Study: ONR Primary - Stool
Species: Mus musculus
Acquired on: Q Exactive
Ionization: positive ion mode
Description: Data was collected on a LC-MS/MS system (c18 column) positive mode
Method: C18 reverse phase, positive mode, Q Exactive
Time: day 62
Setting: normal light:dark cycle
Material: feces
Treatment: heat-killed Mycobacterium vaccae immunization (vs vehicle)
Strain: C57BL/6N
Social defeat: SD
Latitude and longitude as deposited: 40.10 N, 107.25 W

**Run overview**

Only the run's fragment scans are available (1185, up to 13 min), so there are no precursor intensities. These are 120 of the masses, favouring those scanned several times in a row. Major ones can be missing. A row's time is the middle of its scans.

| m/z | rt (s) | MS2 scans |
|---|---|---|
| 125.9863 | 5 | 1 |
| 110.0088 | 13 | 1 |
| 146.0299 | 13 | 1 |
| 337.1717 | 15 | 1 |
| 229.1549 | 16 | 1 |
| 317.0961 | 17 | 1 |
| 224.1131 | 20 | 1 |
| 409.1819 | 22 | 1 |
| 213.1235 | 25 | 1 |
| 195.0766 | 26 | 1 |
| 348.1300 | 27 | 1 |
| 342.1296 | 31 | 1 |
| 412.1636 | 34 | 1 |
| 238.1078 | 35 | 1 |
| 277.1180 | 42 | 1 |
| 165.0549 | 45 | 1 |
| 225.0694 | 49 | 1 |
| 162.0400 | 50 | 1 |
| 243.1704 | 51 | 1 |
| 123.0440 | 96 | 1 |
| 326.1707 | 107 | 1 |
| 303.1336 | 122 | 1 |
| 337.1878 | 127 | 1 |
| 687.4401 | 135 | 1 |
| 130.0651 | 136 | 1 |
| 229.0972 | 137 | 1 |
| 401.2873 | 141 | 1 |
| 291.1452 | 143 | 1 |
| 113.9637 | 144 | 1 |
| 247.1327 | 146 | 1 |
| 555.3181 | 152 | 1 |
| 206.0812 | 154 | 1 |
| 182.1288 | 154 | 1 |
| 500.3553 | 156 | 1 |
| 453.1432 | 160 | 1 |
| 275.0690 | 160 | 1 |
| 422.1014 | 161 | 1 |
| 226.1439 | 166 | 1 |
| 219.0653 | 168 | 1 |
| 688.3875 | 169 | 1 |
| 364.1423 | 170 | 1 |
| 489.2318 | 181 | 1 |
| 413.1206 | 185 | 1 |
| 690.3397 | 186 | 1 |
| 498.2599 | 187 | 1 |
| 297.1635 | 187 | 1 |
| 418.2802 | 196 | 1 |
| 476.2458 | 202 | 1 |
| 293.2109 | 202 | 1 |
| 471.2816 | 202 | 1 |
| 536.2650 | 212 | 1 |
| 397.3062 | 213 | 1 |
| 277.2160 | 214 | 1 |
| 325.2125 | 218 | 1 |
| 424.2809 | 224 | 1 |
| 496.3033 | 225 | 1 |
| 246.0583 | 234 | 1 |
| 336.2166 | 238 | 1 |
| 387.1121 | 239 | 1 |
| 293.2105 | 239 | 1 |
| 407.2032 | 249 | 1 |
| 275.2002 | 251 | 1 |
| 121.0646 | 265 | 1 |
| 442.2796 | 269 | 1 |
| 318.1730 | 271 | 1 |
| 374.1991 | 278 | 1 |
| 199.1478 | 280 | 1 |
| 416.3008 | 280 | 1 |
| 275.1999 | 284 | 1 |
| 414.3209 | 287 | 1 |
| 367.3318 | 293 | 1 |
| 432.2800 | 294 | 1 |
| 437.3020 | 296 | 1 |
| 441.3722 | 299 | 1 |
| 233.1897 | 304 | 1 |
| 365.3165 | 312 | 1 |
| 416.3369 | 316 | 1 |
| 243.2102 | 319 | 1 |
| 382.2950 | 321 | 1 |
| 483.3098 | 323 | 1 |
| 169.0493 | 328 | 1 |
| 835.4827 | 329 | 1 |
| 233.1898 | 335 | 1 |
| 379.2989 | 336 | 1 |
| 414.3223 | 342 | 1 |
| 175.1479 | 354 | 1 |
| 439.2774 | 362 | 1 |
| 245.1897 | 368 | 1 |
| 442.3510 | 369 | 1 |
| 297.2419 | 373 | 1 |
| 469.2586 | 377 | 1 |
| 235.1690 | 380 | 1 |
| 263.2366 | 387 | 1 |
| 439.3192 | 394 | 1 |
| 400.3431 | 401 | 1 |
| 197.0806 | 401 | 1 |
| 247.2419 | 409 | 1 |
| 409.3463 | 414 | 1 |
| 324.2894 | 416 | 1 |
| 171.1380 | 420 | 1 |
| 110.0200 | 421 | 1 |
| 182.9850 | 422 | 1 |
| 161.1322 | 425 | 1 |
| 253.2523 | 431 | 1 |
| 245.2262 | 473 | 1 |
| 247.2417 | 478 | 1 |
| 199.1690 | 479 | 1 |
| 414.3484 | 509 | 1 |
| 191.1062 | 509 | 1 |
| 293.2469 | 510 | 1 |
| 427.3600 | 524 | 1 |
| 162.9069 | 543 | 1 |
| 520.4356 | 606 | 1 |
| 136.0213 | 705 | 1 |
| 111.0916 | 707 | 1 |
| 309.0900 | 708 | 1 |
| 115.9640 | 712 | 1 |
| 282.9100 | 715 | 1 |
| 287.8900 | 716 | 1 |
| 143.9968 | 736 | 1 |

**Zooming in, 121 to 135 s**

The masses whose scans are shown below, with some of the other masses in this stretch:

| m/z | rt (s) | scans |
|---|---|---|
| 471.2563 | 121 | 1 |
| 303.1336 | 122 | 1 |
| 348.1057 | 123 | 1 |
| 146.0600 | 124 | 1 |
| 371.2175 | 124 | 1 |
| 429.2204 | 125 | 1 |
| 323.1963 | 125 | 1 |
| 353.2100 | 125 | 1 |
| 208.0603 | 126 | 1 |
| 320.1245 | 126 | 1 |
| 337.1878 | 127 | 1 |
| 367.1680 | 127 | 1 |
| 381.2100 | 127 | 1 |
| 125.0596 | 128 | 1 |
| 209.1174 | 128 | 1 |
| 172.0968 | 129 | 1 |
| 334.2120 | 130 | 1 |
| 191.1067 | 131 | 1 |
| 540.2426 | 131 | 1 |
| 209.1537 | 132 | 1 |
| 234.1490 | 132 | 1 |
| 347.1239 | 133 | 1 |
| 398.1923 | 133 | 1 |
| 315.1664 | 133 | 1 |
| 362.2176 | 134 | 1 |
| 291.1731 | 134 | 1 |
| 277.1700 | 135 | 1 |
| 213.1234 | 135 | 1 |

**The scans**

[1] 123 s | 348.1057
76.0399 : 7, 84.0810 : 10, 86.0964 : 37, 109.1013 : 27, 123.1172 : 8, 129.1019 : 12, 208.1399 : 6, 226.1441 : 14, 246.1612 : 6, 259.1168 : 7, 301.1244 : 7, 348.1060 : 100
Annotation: By mass alone: 123.1172 C9H15+, 109.1013 C8H13+, 86.0964 C5H12N+, 84.0810 C5H10N+, 76.0399 C2H6NO2+. Often a marker: 86.0964 (leucine or isoleucine immonium), 84.0810 (lysine or pipecolate immonium); isomers are possible. Formula: undetermined. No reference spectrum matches.

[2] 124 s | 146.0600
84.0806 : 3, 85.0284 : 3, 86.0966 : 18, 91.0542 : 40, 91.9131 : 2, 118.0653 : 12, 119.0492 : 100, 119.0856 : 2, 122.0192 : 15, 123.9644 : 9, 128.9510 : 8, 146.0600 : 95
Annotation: The ion is C9H8NO+. Estimated probability 1.00.
Annotated peaks: m/z 91.0542 C7H7+ loss of C2HNO; m/z 118.0653 C8H8N+ loss of CO; m/z 119.0492 C8H7O+ loss of HCN; m/z 146.0600 C9H8NO+ precursor

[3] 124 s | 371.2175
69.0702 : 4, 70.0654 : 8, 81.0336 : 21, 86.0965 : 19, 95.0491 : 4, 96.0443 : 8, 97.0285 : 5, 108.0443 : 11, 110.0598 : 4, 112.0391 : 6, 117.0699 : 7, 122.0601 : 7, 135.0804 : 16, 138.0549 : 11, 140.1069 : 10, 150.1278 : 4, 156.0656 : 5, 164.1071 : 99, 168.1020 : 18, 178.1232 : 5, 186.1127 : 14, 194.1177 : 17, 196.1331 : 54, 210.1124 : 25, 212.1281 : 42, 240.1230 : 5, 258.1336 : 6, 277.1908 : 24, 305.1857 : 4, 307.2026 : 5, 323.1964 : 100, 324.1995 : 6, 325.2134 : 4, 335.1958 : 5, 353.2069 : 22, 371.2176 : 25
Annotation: Best ion formula, uncertain: C18H31N2O6+. Estimated probability 0.78.
Annotated peaks: m/z 70.0654 C4H8N+; m/z 81.0336 C5H5O+; m/z 86.0965 C5H12N+; m/z 96.0443 C5H6NO+; m/z 97.0285 C5H5O2+; m/z 108.0443 C6H6NO+; m/z 112.0391 C5H6NO2+; m/z 117.0699 C9H9+; m/z 122.0601 C7H8NO+; m/z 135.0804 C9H11O+; m/z 138.0549 C7H8NO2+; m/z 140.1069 C8H14NO+; m/z 150.1278 C10H16N+; m/z 156.0656 C7H10NO3+; m/z 164.1071 C10H14NO+; m/z 168.1020 C9H14NO2+; m/z 178.1232 C11H16NO+; m/z 186.1127 C9H16NO3+; m/z 194.1177 C11H16NO2+; m/z 196.1331 C11H18NO2+; m/z 210.1124 C11H16NO3+; m/z 212.1281 C11H18NO3+; m/z 240.1230 C12H18NO4+; m/z 258.1336 C12H20NO5+; m/z 277.1908 C16H25N2O2+ loss of C2H6O4; m/z 307.2026 C17H27N2O3+ loss of CH2O2 + H2O; m/z 323.1964 C17H27N2O4+ loss of CH4O2; m/z 325.2134 C17H29N2O4+ loss of CH2O2; m/z 335.1958 C18H27N2O4+ loss of 2 H2O; m/z 353.2069 C18H29N2O5+ loss of H2O; m/z 371.2176 C18H31N2O6+ precursor

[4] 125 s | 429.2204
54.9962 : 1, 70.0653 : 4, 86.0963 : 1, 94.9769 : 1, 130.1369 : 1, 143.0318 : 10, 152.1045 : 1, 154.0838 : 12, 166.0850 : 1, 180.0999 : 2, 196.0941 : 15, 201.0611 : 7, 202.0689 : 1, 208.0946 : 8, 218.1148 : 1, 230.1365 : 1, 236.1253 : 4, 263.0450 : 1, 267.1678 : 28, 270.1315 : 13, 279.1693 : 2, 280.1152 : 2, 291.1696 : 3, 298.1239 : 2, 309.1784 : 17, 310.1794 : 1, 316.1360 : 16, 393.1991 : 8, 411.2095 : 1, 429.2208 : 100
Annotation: C18H34N2NaO8+; most likely C18H34N2O8 as [M+Na]+. No structure assigned. Estimated probability 0.97.
Annotated peaks: m/z 70.0653 C4H8N+; m/z 86.0963 C5H12N+; m/z 143.0318 C4H8NaO4+; m/z 154.0838 C6H13NNaO2+; m/z 180.0999 C8H15NNaO2+; m/z 196.0941 C8H15NNaO3+; m/z 201.0611 C5H13O8+; m/z 208.0946 C9H15NNaO3+; m/z 218.1148 C11H17NNaO2+; m/z 236.1253 C11H19NNaO3+; m/z 267.1678 C12H24N2NaO3+; m/z 270.1315 C11H21NNaO5+; m/z 279.1693 C15H23N2O3+; m/z 280.1152 C12H19NNaO5+; m/z 291.1696 C16H23N2O3+; m/z 309.1784 C14H26N2NaO4+; m/z 316.1360 C12H23NNaO7+; m/z 429.2208 C18H34N2NaO8+ precursor

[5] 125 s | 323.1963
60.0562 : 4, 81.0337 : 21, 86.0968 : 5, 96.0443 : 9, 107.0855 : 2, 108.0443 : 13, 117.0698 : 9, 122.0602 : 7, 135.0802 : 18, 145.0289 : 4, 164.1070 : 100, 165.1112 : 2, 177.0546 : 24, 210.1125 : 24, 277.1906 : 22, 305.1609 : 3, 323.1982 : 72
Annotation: The ion is C17H27N2O4+. Estimated probability 0.98.
Annotated peaks: m/z 81.0337 C5H5O+; m/z 86.0968 C5H12N+; m/z 96.0443 C5H6NO+; m/z 108.0443 C6H6NO+; m/z 117.0698 C9H9+; m/z 122.0602 C7H8NO+; m/z 135.0802 C9H11O+; m/z 145.0289 C9H5O2+; m/z 164.1070 C10H14NO+; m/z 177.0546 C10H9O3+; m/z 210.1125 C11H16NO3+; m/z 277.1906 C16H25N2O2+ loss of CH2O2; m/z 323.1982 C17H27N2O4+ precursor

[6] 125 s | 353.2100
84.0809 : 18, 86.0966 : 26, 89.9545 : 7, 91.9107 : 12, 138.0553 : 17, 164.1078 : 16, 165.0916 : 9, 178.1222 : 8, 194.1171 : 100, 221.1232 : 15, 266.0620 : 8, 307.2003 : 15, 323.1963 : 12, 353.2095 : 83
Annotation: By mass alone: 165.0916 C10H13O2+, 164.1078 C10H14NO+, 138.0553 C7H8NO2+, 86.0966 C5H12N+, 84.0809 C5H10N+. Often a marker: 86.0966 (leucine or isoleucine immonium), 84.0809 (lysine or pipecolate immonium); isomers are possible. Formula: undetermined. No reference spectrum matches.

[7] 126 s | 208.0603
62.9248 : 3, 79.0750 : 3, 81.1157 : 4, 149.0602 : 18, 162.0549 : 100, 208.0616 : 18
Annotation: C10H10NO4+; most likely C10H9NO4 as [M+H]+. No structure assigned. Estimated probability 0.84.
Annotated peaks: m/z 149.0602 C9H9O2+ loss of CHNO2; m/z 162.0549 C9H8NO2+ loss of CH2O2; m/z 208.0616 C10H10NO4+ precursor

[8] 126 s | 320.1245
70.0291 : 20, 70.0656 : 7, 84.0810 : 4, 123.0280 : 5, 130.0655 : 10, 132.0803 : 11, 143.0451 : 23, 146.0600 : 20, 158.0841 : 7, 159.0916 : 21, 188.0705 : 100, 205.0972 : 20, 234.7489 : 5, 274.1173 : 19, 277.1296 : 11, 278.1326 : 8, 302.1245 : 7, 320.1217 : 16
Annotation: [M+H]+ of C15H17N3O5; a weak lead is NC(CC(=O)NC(Cc1c[nH]c2ccccc12)C(=O)O)C(=O)O or something close to it. Estimated probability 0.52.
Candidates for C15H17N3O5 [M+H]+, with the chance of each: NC(CC(=O)NC(Cc1c[nH]c2ccccc12)C(=O)O)C(=O)O: 0.40; aspartyltryptophan, NC(CC(=O)O)C(=O)NC(Cc1c[nH]c2ccccc12)C(=O)O: 0.21; something else: 0.39
Annotated peaks: m/z 70.0291 C3H4NO+; m/z 70.0656 C4H8N+; m/z 84.0810 C5H10N+; m/z 123.0280 C3H7O5+; m/z 130.0655 C9H8N+; m/z 132.0803 C9H10N+; m/z 143.0451 C5H7N2O3+; m/z 146.0600 C9H8NO+; m/z 159.0916 C10H11N2+; m/z 188.0705 C11H10NO2+; m/z 205.0972 C11H13N2O2+; m/z 320.1217 C15H18N3O5+ precursor

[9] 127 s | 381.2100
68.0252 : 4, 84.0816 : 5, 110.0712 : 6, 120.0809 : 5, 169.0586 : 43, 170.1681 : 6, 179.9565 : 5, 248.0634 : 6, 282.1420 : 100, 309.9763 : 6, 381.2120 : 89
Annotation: C16H30N4NaO5+; most likely C16H30N4O5 as [M+Na]+. No structure assigned. Estimated probability 0.96.
Annotated peaks: m/z 84.0816 C5H10N+; m/z 110.0712 C5H8N3+; m/z 120.0809 C8H10N+; m/z 169.0586 C5H10N2NaO3+; m/z 282.1420 C11H21N3NaO4+ loss of C5H9NO; m/z 381.2120 C16H30N4NaO5+ precursor

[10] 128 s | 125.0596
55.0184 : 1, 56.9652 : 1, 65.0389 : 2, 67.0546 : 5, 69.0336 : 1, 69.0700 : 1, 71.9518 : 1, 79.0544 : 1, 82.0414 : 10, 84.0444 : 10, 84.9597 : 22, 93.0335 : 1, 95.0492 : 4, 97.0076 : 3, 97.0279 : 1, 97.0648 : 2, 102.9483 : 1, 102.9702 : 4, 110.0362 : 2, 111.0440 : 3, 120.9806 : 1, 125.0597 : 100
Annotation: Best ion formula, uncertain: C7H9O2+.

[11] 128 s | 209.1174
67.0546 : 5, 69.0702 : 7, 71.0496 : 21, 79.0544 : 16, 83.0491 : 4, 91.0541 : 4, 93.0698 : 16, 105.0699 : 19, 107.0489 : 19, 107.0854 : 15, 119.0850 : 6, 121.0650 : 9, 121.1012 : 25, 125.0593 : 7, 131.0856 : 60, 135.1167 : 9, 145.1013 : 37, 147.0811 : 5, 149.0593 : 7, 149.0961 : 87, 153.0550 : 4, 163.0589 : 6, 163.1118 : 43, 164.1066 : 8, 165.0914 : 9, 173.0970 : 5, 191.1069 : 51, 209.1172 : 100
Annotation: [M+H-H2O]+ of C12H18O4; a weak lead is 12-hydroxyjasmonic acid, O=C(O)CC1CCC(=O)C1CC=CCCO or something close to it. Estimated probability 0.64.
Candidates for C12H18O4 [M+H-H2O]+, with the chance of each: 12-hydroxyjasmonic acid, O=C(O)CC1CCC(=O)C1CC=CCCO: 0.23; 4'-hydroxyjasmonic acid, CC(O)C=CCC1C(=O)CCC1CC(=O)O: 0.06; something else: 0.71
Annotated peaks: m/z 67.0546 C5H7+; m/z 69.0702 C5H9+; m/z 71.0496 C4H7O+; m/z 79.0544 C6H7+; m/z 83.0491 C5H7O+; m/z 91.0541 C7H7+; m/z 93.0698 C7H9+; m/z 105.0699 C8H9+; m/z 107.0489 C7H7O+; m/z 107.0854 C8H11+; m/z 119.0850 C9H11+ loss of C3H6O3; m/z 121.0650 C8H9O+ loss of C4H8O2; m/z 121.1012 C9H13+ loss of C3H4O3; m/z 125.0593 C7H9O2+ loss of C5H8O; m/z 131.0856 C10H11+ loss of C2H6O3; m/z 135.1167 C10H15+ loss of C2H2O3; m/z 145.1013 C11H13+ loss of CH2O2 + H2O; m/z 147.0811 C10H11O+ loss of C2H6O2; m/z 149.0593 C9H9O2+ loss of C3H8O; m/z 149.0961 C10H13O+ loss of C2H4O2; m/z 153.0550 C8H9O3+ loss of C4H8; m/z 163.1118 C11H15O+ loss of CH2O2; m/z 165.0914 C10H13O2+ loss of C2H4O; m/z 173.0970 C12H13O+ loss of 2 H2O; m/z 191.1069 C12H15O2+ loss of H2O; m/z 209.1172 C12H17O3+ precursor

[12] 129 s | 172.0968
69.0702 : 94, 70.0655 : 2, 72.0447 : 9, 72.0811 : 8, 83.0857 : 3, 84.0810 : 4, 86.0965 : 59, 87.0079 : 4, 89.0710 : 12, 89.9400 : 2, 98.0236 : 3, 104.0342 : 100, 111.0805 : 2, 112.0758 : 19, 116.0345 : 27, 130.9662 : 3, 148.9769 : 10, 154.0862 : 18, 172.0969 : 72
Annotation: The ion is C8H14NO3+. Estimated probability 0.99.
Annotated peaks: m/z 69.0702 C5H9+; m/z 72.0447 C3H6NO+; m/z 72.0811 C4H10N+; m/z 86.0965 C5H12N+ loss of C3H2O3; m/z 87.0079 C3H3O3+ loss of C5H11N; m/z 104.0342 C3H6NO3+ loss of C5H8; m/z 112.0758 C6H10NO+ loss of C2H4O2; m/z 116.0345 C4H6NO3+ loss of C4H8; m/z 154.0862 C8H12NO2+ loss of H2O; m/z 172.0969 C8H14NO3+ precursor

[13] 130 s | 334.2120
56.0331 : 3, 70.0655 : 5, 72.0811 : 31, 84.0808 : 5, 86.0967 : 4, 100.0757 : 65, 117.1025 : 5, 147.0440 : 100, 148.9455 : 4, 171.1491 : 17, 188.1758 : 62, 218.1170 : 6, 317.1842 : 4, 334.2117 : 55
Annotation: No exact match. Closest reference: Dicoumaroyl Spermidine, O=C(C=Cc1ccc(O)cc1)NCCCCNCCCNC(=O)C=Cc1ccc(O)cc1 ([M+H]+ 438.2387), shifted by -104.0262 (-C7H4O). 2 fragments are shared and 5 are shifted. Ion C18H28N3O3+, neutral C18H27N3O3. The link is tentative.
Annotated peaks: m/z 72.0811 C4H10N+; m/z 100.0757 C5H10NO+; m/z 117.1025 C5H13N2O+; m/z 147.0440 C9H7O2+; m/z 171.1491 C9H19N2O+; m/z 188.1758 C9H22N3O+; m/z 334.2117 C18H28N3O3+ precursor

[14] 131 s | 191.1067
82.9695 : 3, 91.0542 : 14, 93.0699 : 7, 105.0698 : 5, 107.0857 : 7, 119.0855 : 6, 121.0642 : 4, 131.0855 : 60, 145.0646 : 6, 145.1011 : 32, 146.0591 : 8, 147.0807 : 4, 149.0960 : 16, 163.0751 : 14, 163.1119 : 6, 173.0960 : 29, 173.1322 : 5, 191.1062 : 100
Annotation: Appears at about the same time as scan 11, and together they fit one molecule, C12H18O4, as [M+H-H2O]+ there and [M+H-2H2O]+ here. That would make the ion C12H15O2+.
Annotated peaks: m/z 91.0542 C7H7+; m/z 93.0699 C7H9+ loss of C5H6O2; m/z 105.0698 C8H9+ loss of C4H6O2; m/z 107.0857 C8H11+ loss of C4H4O2; m/z 119.0855 C9H11+ loss of C3H4O2; m/z 121.0642 C8H9O+ loss of C4H6O; m/z 131.0855 C10H11+ loss of C2H4O2; m/z 145.0646 C10H9O+ loss of C2H6O; m/z 145.1011 C11H13+ loss of CH2O2; m/z 147.0807 C10H11O+ loss of C2H4O; m/z 149.0960 C10H13O+ loss of C2H2O; m/z 163.0751 C10H11O2+ loss of C2H4; m/z 163.1119 C11H15O+ loss of CO; m/z 173.0960 C12H13O+ loss of H2O; m/z 191.1062 C12H15O2+ precursor

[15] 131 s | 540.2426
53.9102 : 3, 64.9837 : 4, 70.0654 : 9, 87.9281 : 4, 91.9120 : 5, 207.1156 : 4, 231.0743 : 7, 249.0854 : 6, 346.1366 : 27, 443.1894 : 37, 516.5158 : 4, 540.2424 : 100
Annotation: C25H35N5NaO7+; most likely C25H35N5O7 as [M+Na]+. No structure assigned. Estimated probability 0.97. Likely class: Carboxylic acids and derivatives.
Candidates for C25H35N5O7 [M+Na]+, with the chance of each: O=C1CCC(C(=O)N2CCCC2C(=O)N2CCCC2C(=O)N2CCCC2C(=O)N2CCCC2C(=O)O)N1 (in silico): 0.22; something else: 0.78
Annotated peaks: m/z 70.0654 C4H8N+; m/z 231.0743 C10H12N2NaO3+; m/z 249.0854 C10H14N2NaO4+; m/z 443.1894 C20H28N4NaO6+ loss of C5H7NO; m/z 540.2424 C25H35N5NaO7+ precursor

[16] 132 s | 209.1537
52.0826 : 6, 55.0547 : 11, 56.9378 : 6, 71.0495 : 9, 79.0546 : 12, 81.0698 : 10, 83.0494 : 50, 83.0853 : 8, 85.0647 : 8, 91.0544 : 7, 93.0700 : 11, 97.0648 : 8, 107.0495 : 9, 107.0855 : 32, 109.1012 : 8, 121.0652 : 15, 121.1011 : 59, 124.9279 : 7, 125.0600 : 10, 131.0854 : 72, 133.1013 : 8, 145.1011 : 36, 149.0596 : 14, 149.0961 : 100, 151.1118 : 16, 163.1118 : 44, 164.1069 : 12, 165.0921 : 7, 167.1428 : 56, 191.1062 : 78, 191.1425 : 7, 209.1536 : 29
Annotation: The ion is C13H21O2+. Estimated probability 1.00.
Annotated peaks: m/z 55.0547 C4H7+; m/z 71.0495 C4H7O+; m/z 79.0546 C6H7+; m/z 81.0698 C6H9+; m/z 83.0494 C5H7O+; m/z 83.0853 C6H11+; m/z 85.0647 C5H9O+; m/z 91.0544 C7H7+; m/z 93.0700 C7H9+; m/z 97.0648 C6H9O+; m/z 107.0495 C7H7O+; m/z 107.0855 C8H11+; m/z 109.1012 C8H13+; m/z 121.0652 C8H9O+ loss of C5H12O; m/z 121.1011 C9H13+ loss of C4H8O2; m/z 125.0600 C7H9O2+ loss of C6H12; m/z 131.0854 C10H11+; m/z 133.1013 C10H13+ loss of C3H8O2; m/z 145.1011 C11H13+; m/z 149.0961 C10H13O+ loss of C3H8O; m/z 151.1118 C10H15O+ loss of C3H6O; m/z 163.1118 C11H15O+ loss of C2H6O; m/z 165.0921 C10H13O2+ loss of C3H8; m/z 167.1428 C11H19O+ loss of C2H2O; m/z 191.1425 C13H19O+ loss of H2O; m/z 209.1536 C13H21O2+ precursor

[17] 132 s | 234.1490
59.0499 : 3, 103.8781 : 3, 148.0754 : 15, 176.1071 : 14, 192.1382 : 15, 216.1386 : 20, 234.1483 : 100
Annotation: The ion is C14H20NO2+. Estimated probability 0.97.
Annotated peaks: m/z 59.0499 C3H7O+; m/z 148.0754 C9H10NO+ loss of C5H10O; m/z 176.1071 C11H14NO+ loss of C3H6O; m/z 192.1382 C12H18NO+ loss of C2H2O; m/z 216.1386 C14H18NO+ loss of H2O; m/z 234.1483 C14H20NO2+ precursor

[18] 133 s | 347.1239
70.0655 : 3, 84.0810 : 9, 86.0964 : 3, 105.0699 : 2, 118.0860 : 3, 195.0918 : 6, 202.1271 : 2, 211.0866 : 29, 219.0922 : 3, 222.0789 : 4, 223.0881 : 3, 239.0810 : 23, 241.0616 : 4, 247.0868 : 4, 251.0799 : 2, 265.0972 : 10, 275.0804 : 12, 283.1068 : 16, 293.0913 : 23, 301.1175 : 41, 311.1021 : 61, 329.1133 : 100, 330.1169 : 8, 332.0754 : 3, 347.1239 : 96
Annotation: C17H19N2O6+; most likely C17H18N2O6 as [M+H]+. No structure assigned. Estimated probability 0.99. Likely class: Harmala alkaloids.
Candidates for C17H18N2O6 [M+H]+, with the chance of each: O=C(O)c1cc2c([nH]c3ccccc32)c(C(O)CC(O)C(O)CO)n1 (in silico): 0.13; O=C(O)C(O)CC(O)C(O)C(O)c1nccc2c1[nH]c1ccccc12 (in silico): 0.04; something else: 0.83
Annotated peaks: m/z 84.0810 C5H10N+; m/z 195.0918 C13H11N2+; m/z 211.0866 C13H11N2O+; m/z 239.0810 C14H11N2O2+; m/z 241.0616 C13H9N2O3+; m/z 265.0972 C16H13N2O2+; m/z 275.0804 C17H11N2O2+; m/z 283.1068 C16H15N2O3+ loss of CH2O2 + H2O; m/z 293.0913 C17H13N2O3+ loss of 3 H2O; m/z 301.1175 C16H17N2O4+ loss of CH2O2; m/z 311.1021 C17H15N2O4+ loss of 2 H2O; m/z 329.1133 C17H17N2O5+ loss of H2O; m/z 347.1239 C17H19N2O6+ precursor

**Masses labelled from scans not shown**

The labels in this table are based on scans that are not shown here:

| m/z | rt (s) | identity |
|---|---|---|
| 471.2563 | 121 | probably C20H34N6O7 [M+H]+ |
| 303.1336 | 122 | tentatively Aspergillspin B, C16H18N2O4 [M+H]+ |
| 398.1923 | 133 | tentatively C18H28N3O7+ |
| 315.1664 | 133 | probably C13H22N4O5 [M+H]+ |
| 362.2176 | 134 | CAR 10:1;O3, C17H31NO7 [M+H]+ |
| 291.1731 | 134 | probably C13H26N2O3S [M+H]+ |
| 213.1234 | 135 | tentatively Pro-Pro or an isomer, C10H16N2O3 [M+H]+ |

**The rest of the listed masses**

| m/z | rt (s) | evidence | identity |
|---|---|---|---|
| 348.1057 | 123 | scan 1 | not assigned |
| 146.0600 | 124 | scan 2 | C9H8NO+ |
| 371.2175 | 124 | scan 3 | tentatively C18H31N2O6+ |
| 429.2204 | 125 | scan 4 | probably C18H34N2O8 [M+Na]+ |
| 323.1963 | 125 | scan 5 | C17H27N2O4+ |
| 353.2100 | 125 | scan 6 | not assigned |
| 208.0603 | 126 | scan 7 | probably C10H9NO4 [M+H]+ |
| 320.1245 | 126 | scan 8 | tentatively NC(CC(=O)NC(Cc1c[nH]c2ccccc12)C(=O)O)C(=O)O or an isomer, C15H17N3O5 [M+H]+ |
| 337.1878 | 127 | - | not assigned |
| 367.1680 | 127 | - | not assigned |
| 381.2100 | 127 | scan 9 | probably C16H30N4O5 [M+Na]+ |
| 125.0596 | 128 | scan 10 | tentatively C7H9O2+ |
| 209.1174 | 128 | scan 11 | tentatively 12-hydroxyjasmonic acid or an isomer, C12H18O4 [M+H-H2O]+ |
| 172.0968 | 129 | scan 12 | C8H14NO3+ |
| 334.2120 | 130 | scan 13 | probably C18H27N3O3 [M+H]+ |
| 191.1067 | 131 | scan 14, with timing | probably [M+H-2H2O]+ of the molecule that gives 209.1174 (tentatively 12-hydroxyjasmonic acid or an isomer) |
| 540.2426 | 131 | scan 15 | probably C25H35N5O7 [M+Na]+ |
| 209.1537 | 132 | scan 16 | C13H21O2+ |
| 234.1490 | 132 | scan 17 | C14H20NO2+ |
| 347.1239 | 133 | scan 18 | probably C17H18N2O6 [M+H]+ |
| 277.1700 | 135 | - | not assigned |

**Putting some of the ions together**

- At 128 s, 2 masses probably come from one molecule, tentatively 12-hydroxyjasmonic acid or an isomer (C12H18O4): 209.1174 [M+H-H2O]+ and 191.1067 [M+H-2H2O]+.